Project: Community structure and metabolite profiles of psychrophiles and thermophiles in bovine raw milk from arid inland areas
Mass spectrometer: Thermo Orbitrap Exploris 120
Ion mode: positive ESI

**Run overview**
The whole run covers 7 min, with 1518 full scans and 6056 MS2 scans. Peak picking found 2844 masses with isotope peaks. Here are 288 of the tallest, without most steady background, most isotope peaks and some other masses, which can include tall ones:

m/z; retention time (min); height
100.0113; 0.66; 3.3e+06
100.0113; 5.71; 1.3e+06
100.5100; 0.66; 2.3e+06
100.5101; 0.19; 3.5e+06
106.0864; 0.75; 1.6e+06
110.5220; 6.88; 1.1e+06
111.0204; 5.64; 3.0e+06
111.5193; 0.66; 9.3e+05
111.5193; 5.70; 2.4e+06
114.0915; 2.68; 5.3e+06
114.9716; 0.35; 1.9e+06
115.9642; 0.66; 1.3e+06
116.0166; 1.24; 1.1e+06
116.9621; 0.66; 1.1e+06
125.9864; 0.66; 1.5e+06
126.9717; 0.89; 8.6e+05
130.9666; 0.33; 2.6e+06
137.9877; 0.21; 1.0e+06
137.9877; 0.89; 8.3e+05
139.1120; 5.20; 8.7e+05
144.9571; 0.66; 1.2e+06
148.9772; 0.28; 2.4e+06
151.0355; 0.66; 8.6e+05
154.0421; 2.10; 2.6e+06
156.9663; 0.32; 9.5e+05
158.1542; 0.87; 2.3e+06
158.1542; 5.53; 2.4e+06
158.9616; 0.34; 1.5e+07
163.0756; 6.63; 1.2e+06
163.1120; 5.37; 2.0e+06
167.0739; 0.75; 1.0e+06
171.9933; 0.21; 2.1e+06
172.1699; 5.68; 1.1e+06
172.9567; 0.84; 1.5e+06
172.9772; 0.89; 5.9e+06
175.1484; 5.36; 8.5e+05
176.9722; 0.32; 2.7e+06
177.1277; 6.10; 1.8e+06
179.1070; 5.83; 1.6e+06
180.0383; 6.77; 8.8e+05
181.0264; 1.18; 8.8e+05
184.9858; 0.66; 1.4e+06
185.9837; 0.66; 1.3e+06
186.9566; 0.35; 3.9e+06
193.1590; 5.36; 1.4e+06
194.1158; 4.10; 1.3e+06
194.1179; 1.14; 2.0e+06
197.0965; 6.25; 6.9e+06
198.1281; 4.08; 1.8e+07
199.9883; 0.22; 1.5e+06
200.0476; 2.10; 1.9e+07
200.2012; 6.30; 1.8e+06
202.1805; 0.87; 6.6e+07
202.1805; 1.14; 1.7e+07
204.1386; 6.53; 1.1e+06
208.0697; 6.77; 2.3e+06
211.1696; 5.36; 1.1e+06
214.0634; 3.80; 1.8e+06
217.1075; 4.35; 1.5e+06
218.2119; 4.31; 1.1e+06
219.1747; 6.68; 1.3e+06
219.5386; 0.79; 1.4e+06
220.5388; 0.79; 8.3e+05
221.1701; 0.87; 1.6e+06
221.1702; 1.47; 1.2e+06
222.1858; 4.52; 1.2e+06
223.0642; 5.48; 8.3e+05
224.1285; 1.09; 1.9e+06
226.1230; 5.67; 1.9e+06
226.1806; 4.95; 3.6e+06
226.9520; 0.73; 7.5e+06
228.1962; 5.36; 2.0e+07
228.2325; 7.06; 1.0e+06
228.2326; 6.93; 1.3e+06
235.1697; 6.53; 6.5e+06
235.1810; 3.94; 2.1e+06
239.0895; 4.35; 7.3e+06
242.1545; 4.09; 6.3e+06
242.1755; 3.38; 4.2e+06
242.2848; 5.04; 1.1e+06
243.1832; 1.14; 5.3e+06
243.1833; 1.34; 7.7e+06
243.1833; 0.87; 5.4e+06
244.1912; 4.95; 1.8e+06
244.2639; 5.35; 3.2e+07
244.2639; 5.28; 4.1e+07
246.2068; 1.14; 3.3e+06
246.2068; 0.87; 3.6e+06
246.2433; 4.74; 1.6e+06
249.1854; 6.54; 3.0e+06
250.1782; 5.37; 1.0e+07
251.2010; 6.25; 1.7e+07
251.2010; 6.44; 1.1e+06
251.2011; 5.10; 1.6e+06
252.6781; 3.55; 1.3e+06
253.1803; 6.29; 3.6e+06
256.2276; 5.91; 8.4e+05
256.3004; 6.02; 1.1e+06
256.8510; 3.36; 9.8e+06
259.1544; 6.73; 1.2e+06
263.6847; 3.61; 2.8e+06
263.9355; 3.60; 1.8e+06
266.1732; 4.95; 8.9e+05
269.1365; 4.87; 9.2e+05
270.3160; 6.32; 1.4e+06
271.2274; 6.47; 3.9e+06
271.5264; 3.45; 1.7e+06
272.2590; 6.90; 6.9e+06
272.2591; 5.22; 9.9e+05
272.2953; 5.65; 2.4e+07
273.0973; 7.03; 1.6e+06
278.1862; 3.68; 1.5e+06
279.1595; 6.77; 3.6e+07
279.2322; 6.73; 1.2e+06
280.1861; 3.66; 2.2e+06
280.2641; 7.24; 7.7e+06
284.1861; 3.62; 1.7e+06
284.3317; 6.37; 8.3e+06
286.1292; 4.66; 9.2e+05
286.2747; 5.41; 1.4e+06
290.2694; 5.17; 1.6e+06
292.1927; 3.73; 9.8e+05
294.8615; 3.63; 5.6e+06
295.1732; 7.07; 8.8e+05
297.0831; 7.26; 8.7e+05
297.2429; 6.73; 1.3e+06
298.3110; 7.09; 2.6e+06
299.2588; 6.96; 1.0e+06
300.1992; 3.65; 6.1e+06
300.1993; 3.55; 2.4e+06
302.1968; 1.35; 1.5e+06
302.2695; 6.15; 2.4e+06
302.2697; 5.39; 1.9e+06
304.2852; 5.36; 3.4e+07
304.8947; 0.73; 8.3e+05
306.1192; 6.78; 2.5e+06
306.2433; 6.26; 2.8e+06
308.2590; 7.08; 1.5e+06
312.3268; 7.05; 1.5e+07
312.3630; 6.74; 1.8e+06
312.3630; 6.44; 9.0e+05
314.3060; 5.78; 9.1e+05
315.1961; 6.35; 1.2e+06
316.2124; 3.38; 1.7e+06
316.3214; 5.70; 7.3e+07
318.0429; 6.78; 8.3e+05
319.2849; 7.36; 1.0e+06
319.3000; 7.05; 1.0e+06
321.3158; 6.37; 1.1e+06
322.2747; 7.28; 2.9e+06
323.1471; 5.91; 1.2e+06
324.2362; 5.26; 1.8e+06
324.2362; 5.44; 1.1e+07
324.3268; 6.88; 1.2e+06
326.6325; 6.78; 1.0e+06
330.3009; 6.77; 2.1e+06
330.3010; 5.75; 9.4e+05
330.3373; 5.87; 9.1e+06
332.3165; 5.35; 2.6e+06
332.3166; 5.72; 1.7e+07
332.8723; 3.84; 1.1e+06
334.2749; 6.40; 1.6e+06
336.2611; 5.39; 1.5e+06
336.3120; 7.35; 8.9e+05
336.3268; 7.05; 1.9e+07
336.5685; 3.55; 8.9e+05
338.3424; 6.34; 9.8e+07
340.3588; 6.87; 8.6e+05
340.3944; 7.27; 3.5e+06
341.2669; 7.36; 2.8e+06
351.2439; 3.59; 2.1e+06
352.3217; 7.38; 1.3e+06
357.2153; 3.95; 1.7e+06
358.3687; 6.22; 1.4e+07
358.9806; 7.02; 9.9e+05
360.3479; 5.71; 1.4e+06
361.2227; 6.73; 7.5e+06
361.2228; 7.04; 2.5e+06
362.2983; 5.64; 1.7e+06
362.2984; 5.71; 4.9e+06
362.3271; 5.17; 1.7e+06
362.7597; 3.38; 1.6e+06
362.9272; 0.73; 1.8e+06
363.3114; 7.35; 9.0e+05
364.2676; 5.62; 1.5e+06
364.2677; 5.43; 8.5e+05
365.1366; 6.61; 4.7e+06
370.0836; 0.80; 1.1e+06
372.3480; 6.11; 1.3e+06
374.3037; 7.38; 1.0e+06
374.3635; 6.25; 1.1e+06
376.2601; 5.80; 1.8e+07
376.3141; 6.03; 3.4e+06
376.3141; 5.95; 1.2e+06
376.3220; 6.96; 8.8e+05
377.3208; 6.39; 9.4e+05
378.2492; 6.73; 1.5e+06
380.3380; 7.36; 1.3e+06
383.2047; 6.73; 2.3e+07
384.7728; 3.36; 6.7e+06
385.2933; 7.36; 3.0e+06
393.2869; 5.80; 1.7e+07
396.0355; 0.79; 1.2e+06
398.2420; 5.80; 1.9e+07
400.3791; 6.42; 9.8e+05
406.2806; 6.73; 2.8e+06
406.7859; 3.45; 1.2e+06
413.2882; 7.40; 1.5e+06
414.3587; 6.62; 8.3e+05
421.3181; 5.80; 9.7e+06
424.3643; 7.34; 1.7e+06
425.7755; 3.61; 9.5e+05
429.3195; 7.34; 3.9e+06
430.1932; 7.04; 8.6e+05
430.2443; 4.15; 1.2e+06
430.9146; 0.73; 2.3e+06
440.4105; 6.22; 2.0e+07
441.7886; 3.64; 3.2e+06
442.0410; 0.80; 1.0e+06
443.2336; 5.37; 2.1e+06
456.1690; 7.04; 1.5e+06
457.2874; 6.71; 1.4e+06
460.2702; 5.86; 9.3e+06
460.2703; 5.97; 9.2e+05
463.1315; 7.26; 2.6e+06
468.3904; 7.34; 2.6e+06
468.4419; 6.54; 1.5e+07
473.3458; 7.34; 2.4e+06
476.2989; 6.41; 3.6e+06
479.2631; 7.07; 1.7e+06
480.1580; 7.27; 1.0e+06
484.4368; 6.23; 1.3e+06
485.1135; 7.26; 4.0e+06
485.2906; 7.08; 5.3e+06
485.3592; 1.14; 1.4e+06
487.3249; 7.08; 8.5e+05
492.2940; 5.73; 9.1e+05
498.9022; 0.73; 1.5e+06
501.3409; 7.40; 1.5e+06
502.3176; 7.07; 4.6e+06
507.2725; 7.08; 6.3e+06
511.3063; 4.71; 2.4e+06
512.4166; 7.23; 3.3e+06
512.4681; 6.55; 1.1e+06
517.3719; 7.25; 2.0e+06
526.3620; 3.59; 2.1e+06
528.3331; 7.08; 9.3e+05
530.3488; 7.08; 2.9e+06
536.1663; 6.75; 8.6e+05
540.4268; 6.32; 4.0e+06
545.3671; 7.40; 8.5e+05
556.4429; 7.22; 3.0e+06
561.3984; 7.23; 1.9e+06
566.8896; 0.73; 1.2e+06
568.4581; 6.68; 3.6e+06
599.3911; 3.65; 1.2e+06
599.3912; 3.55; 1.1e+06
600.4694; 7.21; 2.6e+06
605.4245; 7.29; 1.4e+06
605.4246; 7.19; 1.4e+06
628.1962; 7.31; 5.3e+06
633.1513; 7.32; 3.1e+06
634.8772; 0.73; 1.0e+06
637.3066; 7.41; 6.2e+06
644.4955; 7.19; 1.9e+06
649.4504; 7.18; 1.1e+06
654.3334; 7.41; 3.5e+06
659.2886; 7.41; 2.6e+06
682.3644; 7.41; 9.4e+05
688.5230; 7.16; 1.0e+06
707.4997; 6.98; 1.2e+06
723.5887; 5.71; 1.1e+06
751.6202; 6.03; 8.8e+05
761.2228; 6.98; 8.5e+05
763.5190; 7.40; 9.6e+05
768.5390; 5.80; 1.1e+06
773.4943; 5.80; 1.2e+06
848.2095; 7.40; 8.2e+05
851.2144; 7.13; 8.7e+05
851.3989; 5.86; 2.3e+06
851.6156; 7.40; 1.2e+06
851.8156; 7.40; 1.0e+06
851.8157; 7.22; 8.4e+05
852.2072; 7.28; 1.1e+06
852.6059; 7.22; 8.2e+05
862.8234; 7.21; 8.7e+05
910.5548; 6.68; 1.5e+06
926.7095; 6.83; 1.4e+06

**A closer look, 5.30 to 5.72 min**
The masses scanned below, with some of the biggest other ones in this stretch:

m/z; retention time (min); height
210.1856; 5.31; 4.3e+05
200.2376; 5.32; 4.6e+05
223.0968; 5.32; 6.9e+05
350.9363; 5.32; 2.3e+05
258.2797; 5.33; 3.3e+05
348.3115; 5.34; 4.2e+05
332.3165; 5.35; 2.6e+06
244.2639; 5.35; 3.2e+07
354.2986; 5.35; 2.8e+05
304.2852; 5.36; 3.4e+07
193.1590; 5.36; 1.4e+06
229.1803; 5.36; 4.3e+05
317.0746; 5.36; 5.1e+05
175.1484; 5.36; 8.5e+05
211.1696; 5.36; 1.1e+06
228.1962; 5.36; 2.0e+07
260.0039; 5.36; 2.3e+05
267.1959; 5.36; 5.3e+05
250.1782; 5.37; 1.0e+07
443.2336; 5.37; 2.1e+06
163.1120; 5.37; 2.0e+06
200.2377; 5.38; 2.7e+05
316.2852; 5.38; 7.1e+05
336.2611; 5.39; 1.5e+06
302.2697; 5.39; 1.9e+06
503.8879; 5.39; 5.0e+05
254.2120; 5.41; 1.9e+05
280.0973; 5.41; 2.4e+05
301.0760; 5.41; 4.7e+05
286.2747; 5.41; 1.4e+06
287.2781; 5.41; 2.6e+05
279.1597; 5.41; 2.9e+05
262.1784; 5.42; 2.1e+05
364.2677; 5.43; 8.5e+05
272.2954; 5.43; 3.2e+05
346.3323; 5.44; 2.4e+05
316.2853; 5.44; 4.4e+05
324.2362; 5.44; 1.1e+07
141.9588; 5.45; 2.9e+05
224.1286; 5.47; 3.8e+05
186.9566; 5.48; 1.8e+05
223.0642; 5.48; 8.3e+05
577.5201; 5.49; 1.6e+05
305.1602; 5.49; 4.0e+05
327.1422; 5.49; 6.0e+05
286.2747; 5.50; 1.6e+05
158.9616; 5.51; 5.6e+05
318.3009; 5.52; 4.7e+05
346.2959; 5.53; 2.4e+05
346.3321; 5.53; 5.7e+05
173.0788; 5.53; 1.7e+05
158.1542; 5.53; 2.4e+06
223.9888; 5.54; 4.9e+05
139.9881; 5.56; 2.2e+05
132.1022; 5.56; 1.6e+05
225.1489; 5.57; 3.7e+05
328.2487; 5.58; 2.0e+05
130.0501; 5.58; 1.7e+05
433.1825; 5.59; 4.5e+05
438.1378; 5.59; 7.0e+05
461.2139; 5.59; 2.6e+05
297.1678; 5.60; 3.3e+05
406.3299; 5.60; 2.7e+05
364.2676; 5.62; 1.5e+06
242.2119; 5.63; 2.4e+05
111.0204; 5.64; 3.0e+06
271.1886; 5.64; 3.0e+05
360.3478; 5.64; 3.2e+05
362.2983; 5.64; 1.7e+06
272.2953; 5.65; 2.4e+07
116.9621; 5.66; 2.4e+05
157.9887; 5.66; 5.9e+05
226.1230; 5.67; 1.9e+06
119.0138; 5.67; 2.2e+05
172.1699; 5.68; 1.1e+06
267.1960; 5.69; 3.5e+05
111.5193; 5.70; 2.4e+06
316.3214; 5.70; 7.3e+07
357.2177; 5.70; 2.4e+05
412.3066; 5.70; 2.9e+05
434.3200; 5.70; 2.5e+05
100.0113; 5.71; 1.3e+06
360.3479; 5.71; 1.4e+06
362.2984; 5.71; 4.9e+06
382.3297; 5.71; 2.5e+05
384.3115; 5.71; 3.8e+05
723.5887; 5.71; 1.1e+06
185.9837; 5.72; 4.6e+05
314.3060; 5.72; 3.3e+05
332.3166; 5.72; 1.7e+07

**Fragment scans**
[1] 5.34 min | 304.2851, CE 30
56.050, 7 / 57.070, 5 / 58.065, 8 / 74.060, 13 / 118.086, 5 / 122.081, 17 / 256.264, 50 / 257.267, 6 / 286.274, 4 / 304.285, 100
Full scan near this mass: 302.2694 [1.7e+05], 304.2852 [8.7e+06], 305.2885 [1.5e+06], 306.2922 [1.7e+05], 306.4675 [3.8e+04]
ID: Composition C17H38NO3+; not identified further. Likely class: Organonitrogen compounds.
Peak assignments:
m/z 304.285 C17H38NO3+ (precursor)
m/z 286.274 C17H36NO2+ (loss of H2O)
m/z 256.264 C16H34NO+ (loss of CH4O2)
m/z 122.081 C4H12NO3+
m/z 118.086 C5H12NO2+
m/z 74.060 C3H8NO+
m/z 58.065 C3H8N+
m/z 57.070 C4H9+
m/z 56.050 C3H6N+

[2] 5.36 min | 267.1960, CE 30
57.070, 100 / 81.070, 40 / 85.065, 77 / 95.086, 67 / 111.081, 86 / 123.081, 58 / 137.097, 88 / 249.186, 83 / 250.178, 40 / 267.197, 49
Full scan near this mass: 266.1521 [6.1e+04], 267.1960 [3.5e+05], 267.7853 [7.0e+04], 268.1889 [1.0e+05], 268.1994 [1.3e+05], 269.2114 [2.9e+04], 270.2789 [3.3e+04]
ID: Composition C16H27O3+; not identified further.
Peak assignments:
m/z 267.197 C16H27O3+ (precursor)
m/z 249.186 C16H25O2+ (loss of H2O)
m/z 137.097 C9H13O+
m/z 123.081 C8H11O+
m/z 111.081 C7H11O+
m/z 95.086 C7H11+
m/z 85.065 C5H9O+
m/z 81.070 C6H9+
m/z 57.070 C4H9+

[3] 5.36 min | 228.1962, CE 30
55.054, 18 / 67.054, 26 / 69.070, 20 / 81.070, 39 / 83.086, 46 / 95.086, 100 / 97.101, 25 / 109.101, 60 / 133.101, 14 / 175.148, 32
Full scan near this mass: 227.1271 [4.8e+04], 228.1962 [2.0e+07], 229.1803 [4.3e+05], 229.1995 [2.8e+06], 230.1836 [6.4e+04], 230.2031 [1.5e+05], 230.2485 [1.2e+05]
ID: Composition C13H26NO2+; not identified further. Likely class: Fatty Acyls.
Peak assignments:
m/z 175.148 C13H19+ (loss of 2 H2O + NH3)
m/z 133.101 C10H13+
m/z 109.101 C8H13+
m/z 97.101 C7H13+
m/z 95.086 C7H11+
m/z 83.086 C6H11+
m/z 81.070 C6H9+
m/z 69.070 C5H9+
m/z 67.054 C5H7+
m/z 55.054 C4H7+

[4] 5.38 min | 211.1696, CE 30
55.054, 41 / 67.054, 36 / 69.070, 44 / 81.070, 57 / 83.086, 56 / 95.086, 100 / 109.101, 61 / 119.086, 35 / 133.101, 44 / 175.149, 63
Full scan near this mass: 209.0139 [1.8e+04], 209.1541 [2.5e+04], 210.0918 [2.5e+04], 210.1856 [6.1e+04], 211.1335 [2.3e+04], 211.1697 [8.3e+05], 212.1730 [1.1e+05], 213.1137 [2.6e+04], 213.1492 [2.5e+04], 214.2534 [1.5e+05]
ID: Composition C13H23O2+; not identified further.
Peak assignments:
m/z 175.149 C13H19+ (loss of 2 H2O)
m/z 133.101 C10H13+
m/z 109.101 C8H13+
m/z 95.086 C7H11+
m/z 83.086 C6H11+
m/z 81.070 C6H9+
m/z 69.070 C5H9+
m/z 67.054 C5H7+
m/z 55.054 C4H7+

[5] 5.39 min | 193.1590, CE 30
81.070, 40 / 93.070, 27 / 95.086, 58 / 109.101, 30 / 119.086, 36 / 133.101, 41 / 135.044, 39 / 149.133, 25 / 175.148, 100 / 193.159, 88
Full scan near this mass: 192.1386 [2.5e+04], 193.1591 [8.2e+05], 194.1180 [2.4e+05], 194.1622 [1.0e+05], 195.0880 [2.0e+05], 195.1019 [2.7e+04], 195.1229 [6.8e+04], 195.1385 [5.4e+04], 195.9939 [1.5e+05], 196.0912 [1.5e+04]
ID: Comes out with scan 4, and together they fit one molecule, C13H22O2, as [M+H]+ there and [M+H-H2O]+ here. The ion is then C13H21O+.
Peak assignments:
m/z 193.159 C13H21O+ (precursor)
m/z 175.148 C13H19+ (loss of H2O)
m/z 149.133 C11H17+ (loss of C2H4O)
m/z 133.101 C10H13+ (loss of C3H8O)
m/z 119.086 C9H11+ (loss of C4H10O)
m/z 109.101 C8H13+ (loss of C5H8O)
m/z 95.086 C7H11+ (loss of C6H10O)
m/z 93.070 C7H9+
m/z 81.070 C6H9+

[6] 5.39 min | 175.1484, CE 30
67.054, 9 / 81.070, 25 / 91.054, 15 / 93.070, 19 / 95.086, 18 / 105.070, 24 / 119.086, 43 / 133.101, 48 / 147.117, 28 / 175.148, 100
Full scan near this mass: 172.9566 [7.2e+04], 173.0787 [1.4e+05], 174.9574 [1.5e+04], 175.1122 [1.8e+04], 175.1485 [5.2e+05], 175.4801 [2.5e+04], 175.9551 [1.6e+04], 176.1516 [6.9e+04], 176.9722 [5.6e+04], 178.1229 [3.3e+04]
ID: Elutes with scan 3, which has this ion among its fragments, so it may be a piece formed before the scan. Going by this scan only: Composition C13H19+; not identified further. May be an in-source fragment.
Peak assignments:
m/z 175.148 C13H19+ (precursor)
m/z 147.117 C11H15+ (loss of C2H4)
m/z 133.101 C10H13+ (loss of C3H6)
m/z 119.086 C9H11+ (loss of C4H8)
m/z 105.070 C8H9+ (loss of C5H10)
m/z 95.086 C7H11+ (loss of C6H8)
m/z 93.070 C7H9+ (loss of C6H10)
m/z 91.054 C7H7+ (loss of C6H12)
m/z 81.070 C6H9+ (loss of C7H10)
m/z 67.054 C5H7+

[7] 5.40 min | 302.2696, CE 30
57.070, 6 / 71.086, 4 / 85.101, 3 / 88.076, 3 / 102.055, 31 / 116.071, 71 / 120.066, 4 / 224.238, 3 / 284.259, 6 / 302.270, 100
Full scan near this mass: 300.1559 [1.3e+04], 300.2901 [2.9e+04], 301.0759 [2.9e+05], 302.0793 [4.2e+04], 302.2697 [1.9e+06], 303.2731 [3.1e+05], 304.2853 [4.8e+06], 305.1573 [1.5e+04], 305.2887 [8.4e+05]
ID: Likely formula C17H35NO3 ([M+H]+, ion C17H36NO3+).
Peak assignments:
m/z 302.270 C17H36NO3+ (precursor)
m/z 284.259 C17H34NO2+ (loss of H2O)
m/z 120.066 C4H10NO3+
m/z 116.071 C5H10NO2+
m/z 102.055 C4H8NO2+
m/z 85.101 C6H13+
m/z 71.086 C5H11+
m/z 57.070 C4H9+

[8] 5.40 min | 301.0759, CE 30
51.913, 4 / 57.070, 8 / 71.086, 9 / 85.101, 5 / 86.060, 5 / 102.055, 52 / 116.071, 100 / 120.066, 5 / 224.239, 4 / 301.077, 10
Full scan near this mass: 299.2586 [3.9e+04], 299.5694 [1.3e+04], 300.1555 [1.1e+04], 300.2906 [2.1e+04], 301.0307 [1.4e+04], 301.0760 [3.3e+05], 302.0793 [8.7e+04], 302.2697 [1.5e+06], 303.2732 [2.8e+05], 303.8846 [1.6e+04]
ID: Ion formula probably C18H15NaOP+. This ion alone may not settle the call. Some main peaks are unassigned, so the spectrum may be mixed.

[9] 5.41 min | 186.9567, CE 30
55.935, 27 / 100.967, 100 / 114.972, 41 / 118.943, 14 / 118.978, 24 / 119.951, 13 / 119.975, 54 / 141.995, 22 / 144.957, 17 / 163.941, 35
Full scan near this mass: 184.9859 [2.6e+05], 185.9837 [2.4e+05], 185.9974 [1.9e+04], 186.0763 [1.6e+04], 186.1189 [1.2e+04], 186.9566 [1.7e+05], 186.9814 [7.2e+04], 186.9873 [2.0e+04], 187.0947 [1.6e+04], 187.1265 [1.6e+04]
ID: Reads as inorganic or metal-containing ion.

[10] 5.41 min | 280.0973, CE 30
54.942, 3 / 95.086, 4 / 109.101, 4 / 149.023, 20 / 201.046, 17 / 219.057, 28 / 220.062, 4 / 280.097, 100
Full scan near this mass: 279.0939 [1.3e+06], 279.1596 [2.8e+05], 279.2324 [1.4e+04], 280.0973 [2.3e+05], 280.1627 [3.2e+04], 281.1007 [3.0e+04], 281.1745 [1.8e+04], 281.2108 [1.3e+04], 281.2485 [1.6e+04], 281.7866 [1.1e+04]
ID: Composition C18H16OP+; not identified further. What was isolated is the M+1 isotope of that ion.

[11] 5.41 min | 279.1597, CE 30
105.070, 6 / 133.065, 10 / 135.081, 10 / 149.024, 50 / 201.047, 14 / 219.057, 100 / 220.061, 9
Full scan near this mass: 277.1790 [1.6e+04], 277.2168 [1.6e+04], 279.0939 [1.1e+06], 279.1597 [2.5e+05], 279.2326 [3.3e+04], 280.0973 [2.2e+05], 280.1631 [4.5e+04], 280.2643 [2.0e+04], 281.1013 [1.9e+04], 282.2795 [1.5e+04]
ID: Composition C16H23O4+; not identified further. The spectrum may be mixed.

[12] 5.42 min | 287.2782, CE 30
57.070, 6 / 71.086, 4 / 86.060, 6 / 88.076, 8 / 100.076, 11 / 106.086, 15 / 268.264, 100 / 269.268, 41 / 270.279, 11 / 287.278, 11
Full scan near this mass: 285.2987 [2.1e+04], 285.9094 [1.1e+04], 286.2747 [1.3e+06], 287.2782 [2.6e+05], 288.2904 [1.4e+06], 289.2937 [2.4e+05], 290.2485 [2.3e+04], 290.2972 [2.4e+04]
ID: Likely formula C17H35NO2 ([M+H]+, ion C17H36NO2+). What was isolated is the M+1 isotope of that ion.

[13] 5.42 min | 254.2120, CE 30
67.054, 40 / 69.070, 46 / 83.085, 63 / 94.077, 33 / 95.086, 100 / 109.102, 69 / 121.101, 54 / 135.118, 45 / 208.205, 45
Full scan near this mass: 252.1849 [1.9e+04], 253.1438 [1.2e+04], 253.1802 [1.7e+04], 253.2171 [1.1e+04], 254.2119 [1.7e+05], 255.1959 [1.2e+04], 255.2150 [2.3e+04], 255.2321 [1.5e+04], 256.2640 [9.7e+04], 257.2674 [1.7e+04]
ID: Composition C15H28NO2+; not identified further.
Peak assignments:
m/z 208.205 C14H26N+ (loss of CH2O2)
m/z 135.118 C10H15+
m/z 121.101 C9H13+
m/z 109.102 C8H13+
m/z 95.086 C7H11+
m/z 83.085 C6H11+
m/z 69.070 C5H9+
m/z 67.054 C5H7+

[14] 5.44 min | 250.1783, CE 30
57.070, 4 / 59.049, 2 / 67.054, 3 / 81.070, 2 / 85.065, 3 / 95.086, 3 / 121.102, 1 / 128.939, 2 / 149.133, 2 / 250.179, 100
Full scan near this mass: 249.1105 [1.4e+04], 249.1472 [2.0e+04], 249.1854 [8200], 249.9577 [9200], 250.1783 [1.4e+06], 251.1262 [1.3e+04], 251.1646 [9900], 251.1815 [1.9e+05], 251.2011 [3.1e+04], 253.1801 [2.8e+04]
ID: Likely formula C13H25NO2 ([M+Na]+, ion C13H25NNaO2+). This ion alone may not settle the call.
Peak assignments:
m/z 250.179 C13H25NNaO2+ (precursor)
m/z 149.133 C11H17+
m/z 121.102 C9H13+
m/z 95.086 C7H11+
m/z 85.065 C5H9O+
m/z 81.070 C6H9+
m/z 67.054 C5H7+
m/z 59.049 C3H7O+
m/z 57.070 C4H9+

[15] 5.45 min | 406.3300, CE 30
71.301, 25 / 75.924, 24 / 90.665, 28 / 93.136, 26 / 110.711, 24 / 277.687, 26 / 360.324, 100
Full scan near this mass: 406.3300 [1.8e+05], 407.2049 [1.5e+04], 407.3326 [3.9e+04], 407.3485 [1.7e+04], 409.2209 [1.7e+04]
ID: Ion formula probably C23H45NNaO3+. This ion alone may not settle the call. Some main peaks are unassigned, so the spectrum may be mixed.

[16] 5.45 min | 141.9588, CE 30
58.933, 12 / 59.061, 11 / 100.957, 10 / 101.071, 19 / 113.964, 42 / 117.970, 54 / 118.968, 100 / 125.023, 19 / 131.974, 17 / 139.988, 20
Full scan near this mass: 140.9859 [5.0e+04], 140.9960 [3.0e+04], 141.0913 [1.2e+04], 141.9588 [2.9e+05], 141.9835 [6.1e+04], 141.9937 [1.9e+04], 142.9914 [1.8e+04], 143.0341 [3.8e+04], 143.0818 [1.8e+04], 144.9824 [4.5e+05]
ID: Reads as inorganic or metal-containing ion.

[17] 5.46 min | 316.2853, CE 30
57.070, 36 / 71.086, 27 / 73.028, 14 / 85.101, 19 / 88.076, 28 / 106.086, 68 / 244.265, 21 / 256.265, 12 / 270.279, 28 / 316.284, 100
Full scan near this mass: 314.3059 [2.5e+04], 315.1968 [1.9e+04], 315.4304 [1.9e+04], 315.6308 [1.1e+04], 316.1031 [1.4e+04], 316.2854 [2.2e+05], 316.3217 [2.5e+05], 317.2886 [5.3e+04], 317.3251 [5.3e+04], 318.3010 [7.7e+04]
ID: Composition C18H38NO3+; not identified further.
Peak assignments:
m/z 316.284 C18H38NO3+ (precursor)
m/z 270.279 C17H36NO+ (loss of CH2O2)
m/z 256.265 C16H34NO+ (loss of C2H4O2)
m/z 106.086 C4H12NO2+
m/z 88.076 C4H10NO+
m/z 85.101 C6H13+
m/z 73.028 C3H5O2+
m/z 71.086 C5H11+
m/z 57.070 C4H9+
Structure candidates for C18H37NO3 [M+H]+, most likely first:
24% N,N-bis(2-hydroxyethyl)tetradecanamide, CCCCCCCCCCCCCC(=O)N(CCO)CCO
76% none of these

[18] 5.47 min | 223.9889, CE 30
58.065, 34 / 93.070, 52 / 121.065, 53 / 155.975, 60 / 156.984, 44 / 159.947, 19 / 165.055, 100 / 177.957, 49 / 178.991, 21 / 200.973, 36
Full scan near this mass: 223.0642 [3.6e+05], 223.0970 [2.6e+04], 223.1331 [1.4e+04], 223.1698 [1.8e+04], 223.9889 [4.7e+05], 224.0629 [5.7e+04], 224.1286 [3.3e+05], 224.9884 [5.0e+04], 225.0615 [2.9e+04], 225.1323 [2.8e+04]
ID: No confident match or formula.

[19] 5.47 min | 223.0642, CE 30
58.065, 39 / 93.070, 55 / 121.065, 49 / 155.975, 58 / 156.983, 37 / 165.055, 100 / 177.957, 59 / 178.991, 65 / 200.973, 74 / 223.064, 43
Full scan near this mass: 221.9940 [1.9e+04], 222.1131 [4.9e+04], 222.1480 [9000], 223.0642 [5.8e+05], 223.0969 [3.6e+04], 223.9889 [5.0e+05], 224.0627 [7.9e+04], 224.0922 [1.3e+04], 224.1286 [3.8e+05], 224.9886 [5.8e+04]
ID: Reads as metal adduct ion.

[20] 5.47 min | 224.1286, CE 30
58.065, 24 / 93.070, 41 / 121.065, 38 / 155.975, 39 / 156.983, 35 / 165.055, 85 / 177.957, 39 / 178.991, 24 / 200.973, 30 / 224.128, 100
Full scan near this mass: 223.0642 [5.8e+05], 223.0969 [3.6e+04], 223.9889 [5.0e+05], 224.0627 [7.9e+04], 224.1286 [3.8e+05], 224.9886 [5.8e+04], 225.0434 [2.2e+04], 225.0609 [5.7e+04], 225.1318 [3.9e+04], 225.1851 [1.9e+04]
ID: Ion formula probably C12H18NO3+. The spectrum may be mixed.
Peak assignments:
m/z 224.128 C12H18NO3+ (precursor)
m/z 165.055 C9H9O3+ (loss of C3H9N)
m/z 121.065 C8H9O+
m/z 93.070 C7H9+
m/z 58.065 C3H8N+

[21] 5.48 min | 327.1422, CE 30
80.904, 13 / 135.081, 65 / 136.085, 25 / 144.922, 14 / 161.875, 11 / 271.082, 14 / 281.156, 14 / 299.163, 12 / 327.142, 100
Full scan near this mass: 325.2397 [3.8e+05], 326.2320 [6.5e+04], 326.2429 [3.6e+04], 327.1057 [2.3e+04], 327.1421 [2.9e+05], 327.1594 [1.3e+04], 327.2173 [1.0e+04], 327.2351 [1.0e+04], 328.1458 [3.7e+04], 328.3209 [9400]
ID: Composition C14H24NaO7+; not identified further. This ion alone may not settle the call.

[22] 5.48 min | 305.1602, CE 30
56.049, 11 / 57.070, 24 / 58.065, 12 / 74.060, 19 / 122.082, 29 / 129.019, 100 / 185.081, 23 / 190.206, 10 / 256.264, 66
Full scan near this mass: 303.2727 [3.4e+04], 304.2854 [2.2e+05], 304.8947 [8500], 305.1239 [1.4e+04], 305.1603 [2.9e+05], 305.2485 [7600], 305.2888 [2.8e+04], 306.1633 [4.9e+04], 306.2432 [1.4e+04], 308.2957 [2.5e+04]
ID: Ion formula probably C14H25O7+. A better scan would help confirm this.
Peak assignments:
m/z 185.081 C9H13O4+
m/z 129.019 C5H5O4+
m/z 57.070 C4H9+
Structure candidates for C14H24O7 [M+H]+, most likely first:
10% 1,3-Dibutyl citrate, CCCCOC(=O)CC(O)(CC(=O)OCCCC)C(=O)O
3% 5-butoxy-3-butoxycarbonyl-3-hydroxy-5-oxopentanoic acid, CCCCOC(=O)CC(O)(CC(=O)O)C(=O)OCCCC
87% none of these

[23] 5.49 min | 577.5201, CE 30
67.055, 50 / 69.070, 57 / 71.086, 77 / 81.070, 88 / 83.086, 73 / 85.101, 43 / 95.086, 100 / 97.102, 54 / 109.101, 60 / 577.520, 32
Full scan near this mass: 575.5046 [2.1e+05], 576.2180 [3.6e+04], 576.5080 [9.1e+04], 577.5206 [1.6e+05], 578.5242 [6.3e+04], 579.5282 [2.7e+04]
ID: Ion formula probably C37H69O4+.
Peak assignments:
m/z 577.520 C37H69O4+ (precursor)
m/z 109.101 C8H13+
m/z 97.102 C7H13+
m/z 95.086 C7H11+
m/z 85.101 C6H13+
m/z 83.086 C6H11+
m/z 81.070 C6H9+
m/z 71.086 C5H11+
m/z 69.070 C5H9+
m/z 67.055 C5H7+

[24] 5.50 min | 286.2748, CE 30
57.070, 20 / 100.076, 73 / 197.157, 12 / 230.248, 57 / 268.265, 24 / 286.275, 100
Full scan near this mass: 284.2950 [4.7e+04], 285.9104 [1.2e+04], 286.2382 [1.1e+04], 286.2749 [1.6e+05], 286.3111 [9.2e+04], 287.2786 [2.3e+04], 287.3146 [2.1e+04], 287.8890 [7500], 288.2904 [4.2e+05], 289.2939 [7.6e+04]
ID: Likely formula C17H35NO2 ([M+H]+, ion C17H36NO2+).
Peak assignments:
m/z 286.275 C17H36NO2+ (precursor)
m/z 268.265 C17H34NO+ (loss of H2O)
m/z 230.248 C14H32NO+ (loss of C3H4O)
m/z 100.076 C5H10NO+
m/z 57.070 C4H9+
Structure candidates for C17H35NO2 [M+H]+, most likely first:
47% 5-(dodecylamino)pentanoic acid, CCCCCCCCCCCCNCCCCC(=O)O
53% none of these

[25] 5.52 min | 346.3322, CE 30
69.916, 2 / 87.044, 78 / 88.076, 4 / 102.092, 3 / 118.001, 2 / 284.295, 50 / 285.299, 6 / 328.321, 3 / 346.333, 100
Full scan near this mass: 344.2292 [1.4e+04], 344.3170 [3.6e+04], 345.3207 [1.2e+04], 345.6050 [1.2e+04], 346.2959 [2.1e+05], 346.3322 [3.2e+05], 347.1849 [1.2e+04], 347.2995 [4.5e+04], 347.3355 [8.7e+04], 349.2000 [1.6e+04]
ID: Tentatively 2-[2-(2-hydroxyethoxy)ethyl-tetradecylamino]ethanol, CCCCCCCCCCCCCCN(CCO)CCOCCO or a related isomer (C20H43NO3, [M+H]+).
Peak assignments:
m/z 346.333 C20H44NO3+ (precursor)
m/z 284.295 C18H38NO+ (loss of C2H6O2)
m/z 88.076 C4H10NO+
m/z 87.044 C4H7O2+

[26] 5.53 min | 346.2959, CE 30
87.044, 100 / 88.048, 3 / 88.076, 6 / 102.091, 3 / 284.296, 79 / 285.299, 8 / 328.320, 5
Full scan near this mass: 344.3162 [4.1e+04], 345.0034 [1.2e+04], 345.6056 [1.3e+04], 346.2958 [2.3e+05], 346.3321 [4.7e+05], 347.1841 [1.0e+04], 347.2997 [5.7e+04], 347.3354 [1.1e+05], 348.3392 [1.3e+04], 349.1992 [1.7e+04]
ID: Ion formula probably C19H40NO4+. This ion alone may not settle the call. The spectrum may be mixed.
Peak assignments:
m/z 284.296 C18H38NO+ (loss of CH2O3)
m/z 88.076 C4H10NO+
m/z 87.044 C4H7O2+

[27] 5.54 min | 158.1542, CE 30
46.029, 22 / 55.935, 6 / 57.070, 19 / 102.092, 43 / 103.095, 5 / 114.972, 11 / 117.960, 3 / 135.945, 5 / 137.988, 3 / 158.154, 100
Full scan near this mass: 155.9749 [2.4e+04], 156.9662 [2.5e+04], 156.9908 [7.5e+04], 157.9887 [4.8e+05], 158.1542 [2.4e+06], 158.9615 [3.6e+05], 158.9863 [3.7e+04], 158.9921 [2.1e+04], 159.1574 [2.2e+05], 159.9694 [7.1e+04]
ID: Composition C9H20NO+; not identified further. A better scan would help confirm this.
Peak assignments:
m/z 158.154 C9H20NO+ (precursor)
m/z 102.092 C5H12NO+ (loss of C4H8)
m/z 57.070 C4H9+
m/z 46.029 CH4NO+

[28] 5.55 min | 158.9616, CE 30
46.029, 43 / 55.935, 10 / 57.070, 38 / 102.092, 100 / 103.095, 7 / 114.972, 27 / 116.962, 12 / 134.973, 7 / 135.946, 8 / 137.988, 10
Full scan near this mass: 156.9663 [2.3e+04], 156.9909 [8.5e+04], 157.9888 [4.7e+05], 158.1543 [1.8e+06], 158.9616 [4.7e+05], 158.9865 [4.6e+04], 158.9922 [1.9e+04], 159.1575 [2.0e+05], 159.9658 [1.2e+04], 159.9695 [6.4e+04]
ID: Reads as salt cluster ion.

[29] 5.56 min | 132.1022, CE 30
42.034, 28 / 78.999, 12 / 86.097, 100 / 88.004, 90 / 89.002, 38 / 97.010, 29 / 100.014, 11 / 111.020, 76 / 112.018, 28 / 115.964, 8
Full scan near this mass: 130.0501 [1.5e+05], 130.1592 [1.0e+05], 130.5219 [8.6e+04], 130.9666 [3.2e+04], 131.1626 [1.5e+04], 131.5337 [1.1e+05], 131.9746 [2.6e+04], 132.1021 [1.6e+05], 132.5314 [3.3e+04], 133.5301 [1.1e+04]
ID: Composition C6H14NO2+; not identified further. May be an in-source fragment. Some main peaks are unassigned, so the spectrum may be mixed. The spectrum may be mixed.

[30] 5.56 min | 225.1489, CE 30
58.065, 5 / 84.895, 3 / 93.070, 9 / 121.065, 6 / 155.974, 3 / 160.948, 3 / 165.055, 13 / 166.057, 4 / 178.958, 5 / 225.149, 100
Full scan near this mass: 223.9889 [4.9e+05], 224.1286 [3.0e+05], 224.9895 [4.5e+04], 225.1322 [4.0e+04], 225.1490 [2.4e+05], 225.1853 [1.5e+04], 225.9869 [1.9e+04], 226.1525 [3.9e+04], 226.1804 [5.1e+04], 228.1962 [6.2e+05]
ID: Ion formula probably C13H21O3+. The call may need more than this one scan.

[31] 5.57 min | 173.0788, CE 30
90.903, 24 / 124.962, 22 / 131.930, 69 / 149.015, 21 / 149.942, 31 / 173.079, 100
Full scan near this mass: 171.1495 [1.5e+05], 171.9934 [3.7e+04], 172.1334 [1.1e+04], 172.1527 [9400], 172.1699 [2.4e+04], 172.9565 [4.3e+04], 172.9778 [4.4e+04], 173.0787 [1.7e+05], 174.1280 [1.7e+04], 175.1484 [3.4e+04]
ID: Reads as inorganic or metal-containing ion. A better scan would help confirm this.

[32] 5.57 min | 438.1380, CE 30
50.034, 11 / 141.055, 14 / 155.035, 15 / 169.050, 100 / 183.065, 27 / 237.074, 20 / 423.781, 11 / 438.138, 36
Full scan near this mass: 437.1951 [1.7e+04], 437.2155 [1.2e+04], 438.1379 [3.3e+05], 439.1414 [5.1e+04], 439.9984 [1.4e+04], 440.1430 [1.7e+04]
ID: Ion formula probably C18H25NNaO10+.
Peak assignments:
m/z 438.138 C18H25NNaO10+ (precursor)
m/z 237.074 C10H14NaO5+
m/z 183.065 C9H11O4+
m/z 169.050 C8H9O4+
m/z 155.035 C7H7O4+
m/z 141.055 C7H9O3+

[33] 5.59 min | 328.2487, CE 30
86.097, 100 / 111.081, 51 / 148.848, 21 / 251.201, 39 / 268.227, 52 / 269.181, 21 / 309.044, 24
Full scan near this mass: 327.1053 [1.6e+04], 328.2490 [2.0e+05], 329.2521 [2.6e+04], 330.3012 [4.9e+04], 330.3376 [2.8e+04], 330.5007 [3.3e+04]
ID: Composition C18H34NO4+; not identified further.
Peak assignments:
m/z 268.227 C16H30NO2+ (loss of C2H4O2)
m/z 251.201 C16H27O2+ (loss of C2H7NO2)
m/z 111.081 C7H11O+
m/z 86.097 C5H12N+

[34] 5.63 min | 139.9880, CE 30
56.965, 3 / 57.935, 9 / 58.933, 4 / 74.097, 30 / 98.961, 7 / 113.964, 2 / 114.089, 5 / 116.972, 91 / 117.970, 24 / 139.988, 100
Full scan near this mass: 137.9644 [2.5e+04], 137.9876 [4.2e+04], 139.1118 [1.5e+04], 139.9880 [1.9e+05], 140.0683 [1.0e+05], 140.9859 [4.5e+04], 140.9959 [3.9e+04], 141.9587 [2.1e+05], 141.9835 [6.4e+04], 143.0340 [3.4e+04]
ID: Reads as inorganic or metal-containing ion.

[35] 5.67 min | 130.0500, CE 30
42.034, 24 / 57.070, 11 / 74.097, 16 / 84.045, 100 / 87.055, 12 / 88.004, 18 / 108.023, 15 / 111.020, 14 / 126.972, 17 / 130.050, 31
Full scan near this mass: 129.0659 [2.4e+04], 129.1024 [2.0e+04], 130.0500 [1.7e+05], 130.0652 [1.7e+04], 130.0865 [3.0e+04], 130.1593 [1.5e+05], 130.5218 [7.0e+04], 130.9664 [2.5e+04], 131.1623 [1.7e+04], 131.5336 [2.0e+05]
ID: [M+H]+ of C5H7NO3, probably Pyroglutamic acid, O=C1CCC(C(=O)O)N1. Likely class: Carboxylic acids and derivatives. The spectrum may be mixed.
Peak assignments:
m/z 130.050 C5H8NO3+ (precursor)
m/z 84.045 C4H6NO+ (loss of CH2O2)
m/z 42.034 C2H4N+ (loss of C3H4O3)
Structure candidates for C5H7NO3 [M+H]+, most likely first:
72% Pyroglutamic acid, O=C1CCC(C(=O)O)N1
28% none of these

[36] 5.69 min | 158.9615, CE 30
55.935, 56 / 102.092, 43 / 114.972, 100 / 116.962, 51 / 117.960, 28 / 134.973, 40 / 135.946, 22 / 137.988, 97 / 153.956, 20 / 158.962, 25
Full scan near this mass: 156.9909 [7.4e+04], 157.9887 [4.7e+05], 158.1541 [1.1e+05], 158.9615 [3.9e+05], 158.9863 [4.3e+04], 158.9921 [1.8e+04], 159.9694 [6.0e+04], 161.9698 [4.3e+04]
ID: Reads as salt cluster ion.

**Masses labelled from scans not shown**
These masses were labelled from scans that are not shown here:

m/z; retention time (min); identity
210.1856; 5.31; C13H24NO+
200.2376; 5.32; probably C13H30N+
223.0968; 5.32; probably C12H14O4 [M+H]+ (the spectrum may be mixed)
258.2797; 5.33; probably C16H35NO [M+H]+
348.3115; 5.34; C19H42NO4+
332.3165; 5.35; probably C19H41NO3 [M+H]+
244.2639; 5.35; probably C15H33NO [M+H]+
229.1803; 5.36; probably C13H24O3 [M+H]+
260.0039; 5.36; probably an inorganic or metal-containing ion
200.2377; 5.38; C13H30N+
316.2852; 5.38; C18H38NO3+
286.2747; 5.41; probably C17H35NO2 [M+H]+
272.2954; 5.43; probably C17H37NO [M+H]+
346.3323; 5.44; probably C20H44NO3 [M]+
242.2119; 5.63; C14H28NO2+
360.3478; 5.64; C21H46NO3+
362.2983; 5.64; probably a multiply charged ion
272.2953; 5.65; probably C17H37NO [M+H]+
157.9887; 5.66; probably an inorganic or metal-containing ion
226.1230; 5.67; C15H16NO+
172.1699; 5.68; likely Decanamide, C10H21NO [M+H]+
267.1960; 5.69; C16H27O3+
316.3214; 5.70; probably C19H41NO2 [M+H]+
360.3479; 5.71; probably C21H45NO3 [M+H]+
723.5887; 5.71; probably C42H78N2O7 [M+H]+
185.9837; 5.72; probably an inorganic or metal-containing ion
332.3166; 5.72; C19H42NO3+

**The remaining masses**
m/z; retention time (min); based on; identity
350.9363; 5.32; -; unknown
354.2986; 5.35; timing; probably [M+Na]+ of the molecule that gives 332.3165 (C19H41NO3)
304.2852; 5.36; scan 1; C17H38NO3+
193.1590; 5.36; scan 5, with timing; probably [M+H-2H2O]+ of the molecule that gives 229.1803 (C13H24O3)
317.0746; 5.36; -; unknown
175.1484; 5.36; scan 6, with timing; C13H19+, probably an in-source fragment of the molecule that gives 228.1962 (C13H26NO2+)
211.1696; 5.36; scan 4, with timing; probably [M+H-H2O]+ of the molecule that gives 229.1803 (C13H24O3)
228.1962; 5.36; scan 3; C13H26NO2+
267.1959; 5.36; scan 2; C16H27O3+
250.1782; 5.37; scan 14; probably C13H25NO2 [M+Na]+
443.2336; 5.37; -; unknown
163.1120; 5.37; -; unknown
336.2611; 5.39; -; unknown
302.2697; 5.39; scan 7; probably C17H35NO3 [M+H]+
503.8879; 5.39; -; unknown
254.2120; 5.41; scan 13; C15H28NO2+
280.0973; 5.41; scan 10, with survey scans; probably an isotope peak of 279.0939
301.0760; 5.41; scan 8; tentatively C18H15NaOP+ (the spectrum may be mixed)
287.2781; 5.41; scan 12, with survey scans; probably an isotope peak of 286.2747
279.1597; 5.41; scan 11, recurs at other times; probably C16H23O4+ (the spectrum may be mixed) (perhaps background, or a peak's tail)
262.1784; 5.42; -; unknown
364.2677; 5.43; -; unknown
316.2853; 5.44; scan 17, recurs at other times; C18H38NO3+ (perhaps background, or a peak's tail)
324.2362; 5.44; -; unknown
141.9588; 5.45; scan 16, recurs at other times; probably an inorganic or metal-containing ion (perhaps background, or a peak's tail)
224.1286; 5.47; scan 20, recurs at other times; tentatively C12H18NO3+ (the spectrum may be mixed) (perhaps background, or a peak's tail)
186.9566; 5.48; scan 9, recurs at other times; probably an inorganic or metal-containing ion (perhaps background, or a peak's tail)
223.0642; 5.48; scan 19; probably a metal adduct ion
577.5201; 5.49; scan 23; tentatively C37H69O4+
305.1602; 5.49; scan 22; tentatively C14H25O7+
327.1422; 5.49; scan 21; probably C14H24NaO7+
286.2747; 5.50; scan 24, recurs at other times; probably C17H35NO2 [M+H]+ (perhaps background, or a peak's tail)
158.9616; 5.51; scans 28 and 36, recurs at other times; probably a salt cluster ion (perhaps background, or a peak's tail)
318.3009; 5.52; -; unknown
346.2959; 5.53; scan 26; tentatively C19H40NO4+ (the spectrum may be mixed)
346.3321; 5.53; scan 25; tentatively 2-[2-(2-hydroxyethoxy)ethyl-tetradecylamino]ethanol or an isomer, C20H43NO3 [M+H]+, usually a lab contaminant
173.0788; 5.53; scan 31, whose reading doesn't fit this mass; unknown
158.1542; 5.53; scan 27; probably C9H20NO+
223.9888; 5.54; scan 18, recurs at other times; unknown (perhaps background, or a peak's tail)
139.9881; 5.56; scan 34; probably an inorganic or metal-containing ion
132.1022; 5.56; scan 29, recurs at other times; probably C6H14NO2+ (the spectrum may be mixed) (perhaps background, or a peak's tail)
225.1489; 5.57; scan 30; tentatively C13H21O3+
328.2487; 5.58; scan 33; C18H34NO4+
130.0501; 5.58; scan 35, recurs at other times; likely Pyroglutamic acid, C5H7NO3 [M+H]+ (the spectrum may be mixed) (perhaps background, or a peak's tail)
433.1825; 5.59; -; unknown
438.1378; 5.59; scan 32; tentatively C18H25NNaO10+
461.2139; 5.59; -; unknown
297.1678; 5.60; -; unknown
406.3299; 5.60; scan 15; tentatively C23H45NNaO3+ (the spectrum may be mixed)
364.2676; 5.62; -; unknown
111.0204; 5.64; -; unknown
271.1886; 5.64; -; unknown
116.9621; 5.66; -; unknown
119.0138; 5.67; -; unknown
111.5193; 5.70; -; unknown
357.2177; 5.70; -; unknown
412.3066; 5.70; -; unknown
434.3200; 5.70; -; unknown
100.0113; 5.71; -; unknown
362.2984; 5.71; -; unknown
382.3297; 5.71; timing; probably [M+Na]+ of the molecule that gives 360.3479 (C21H45NO3)
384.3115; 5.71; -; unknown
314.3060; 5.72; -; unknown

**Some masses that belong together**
- At 5.35 min, 2 masses probably come from one molecule, C19H41NO3: 332.3165 [M+H]+ and 354.2986 [M+Na]+.
- At 5.36 min, 3 masses probably come from one molecule, C13H24O3: 229.1803 [M+H]+, 211.1696 [M+H-H2O]+ and 193.1590 [M+H-2H2O]+.
- At 5.71 min, 2 masses probably come from one molecule, C21H45NO3: 360.3479 [M+H]+ and 382.3297 [M+Na]+.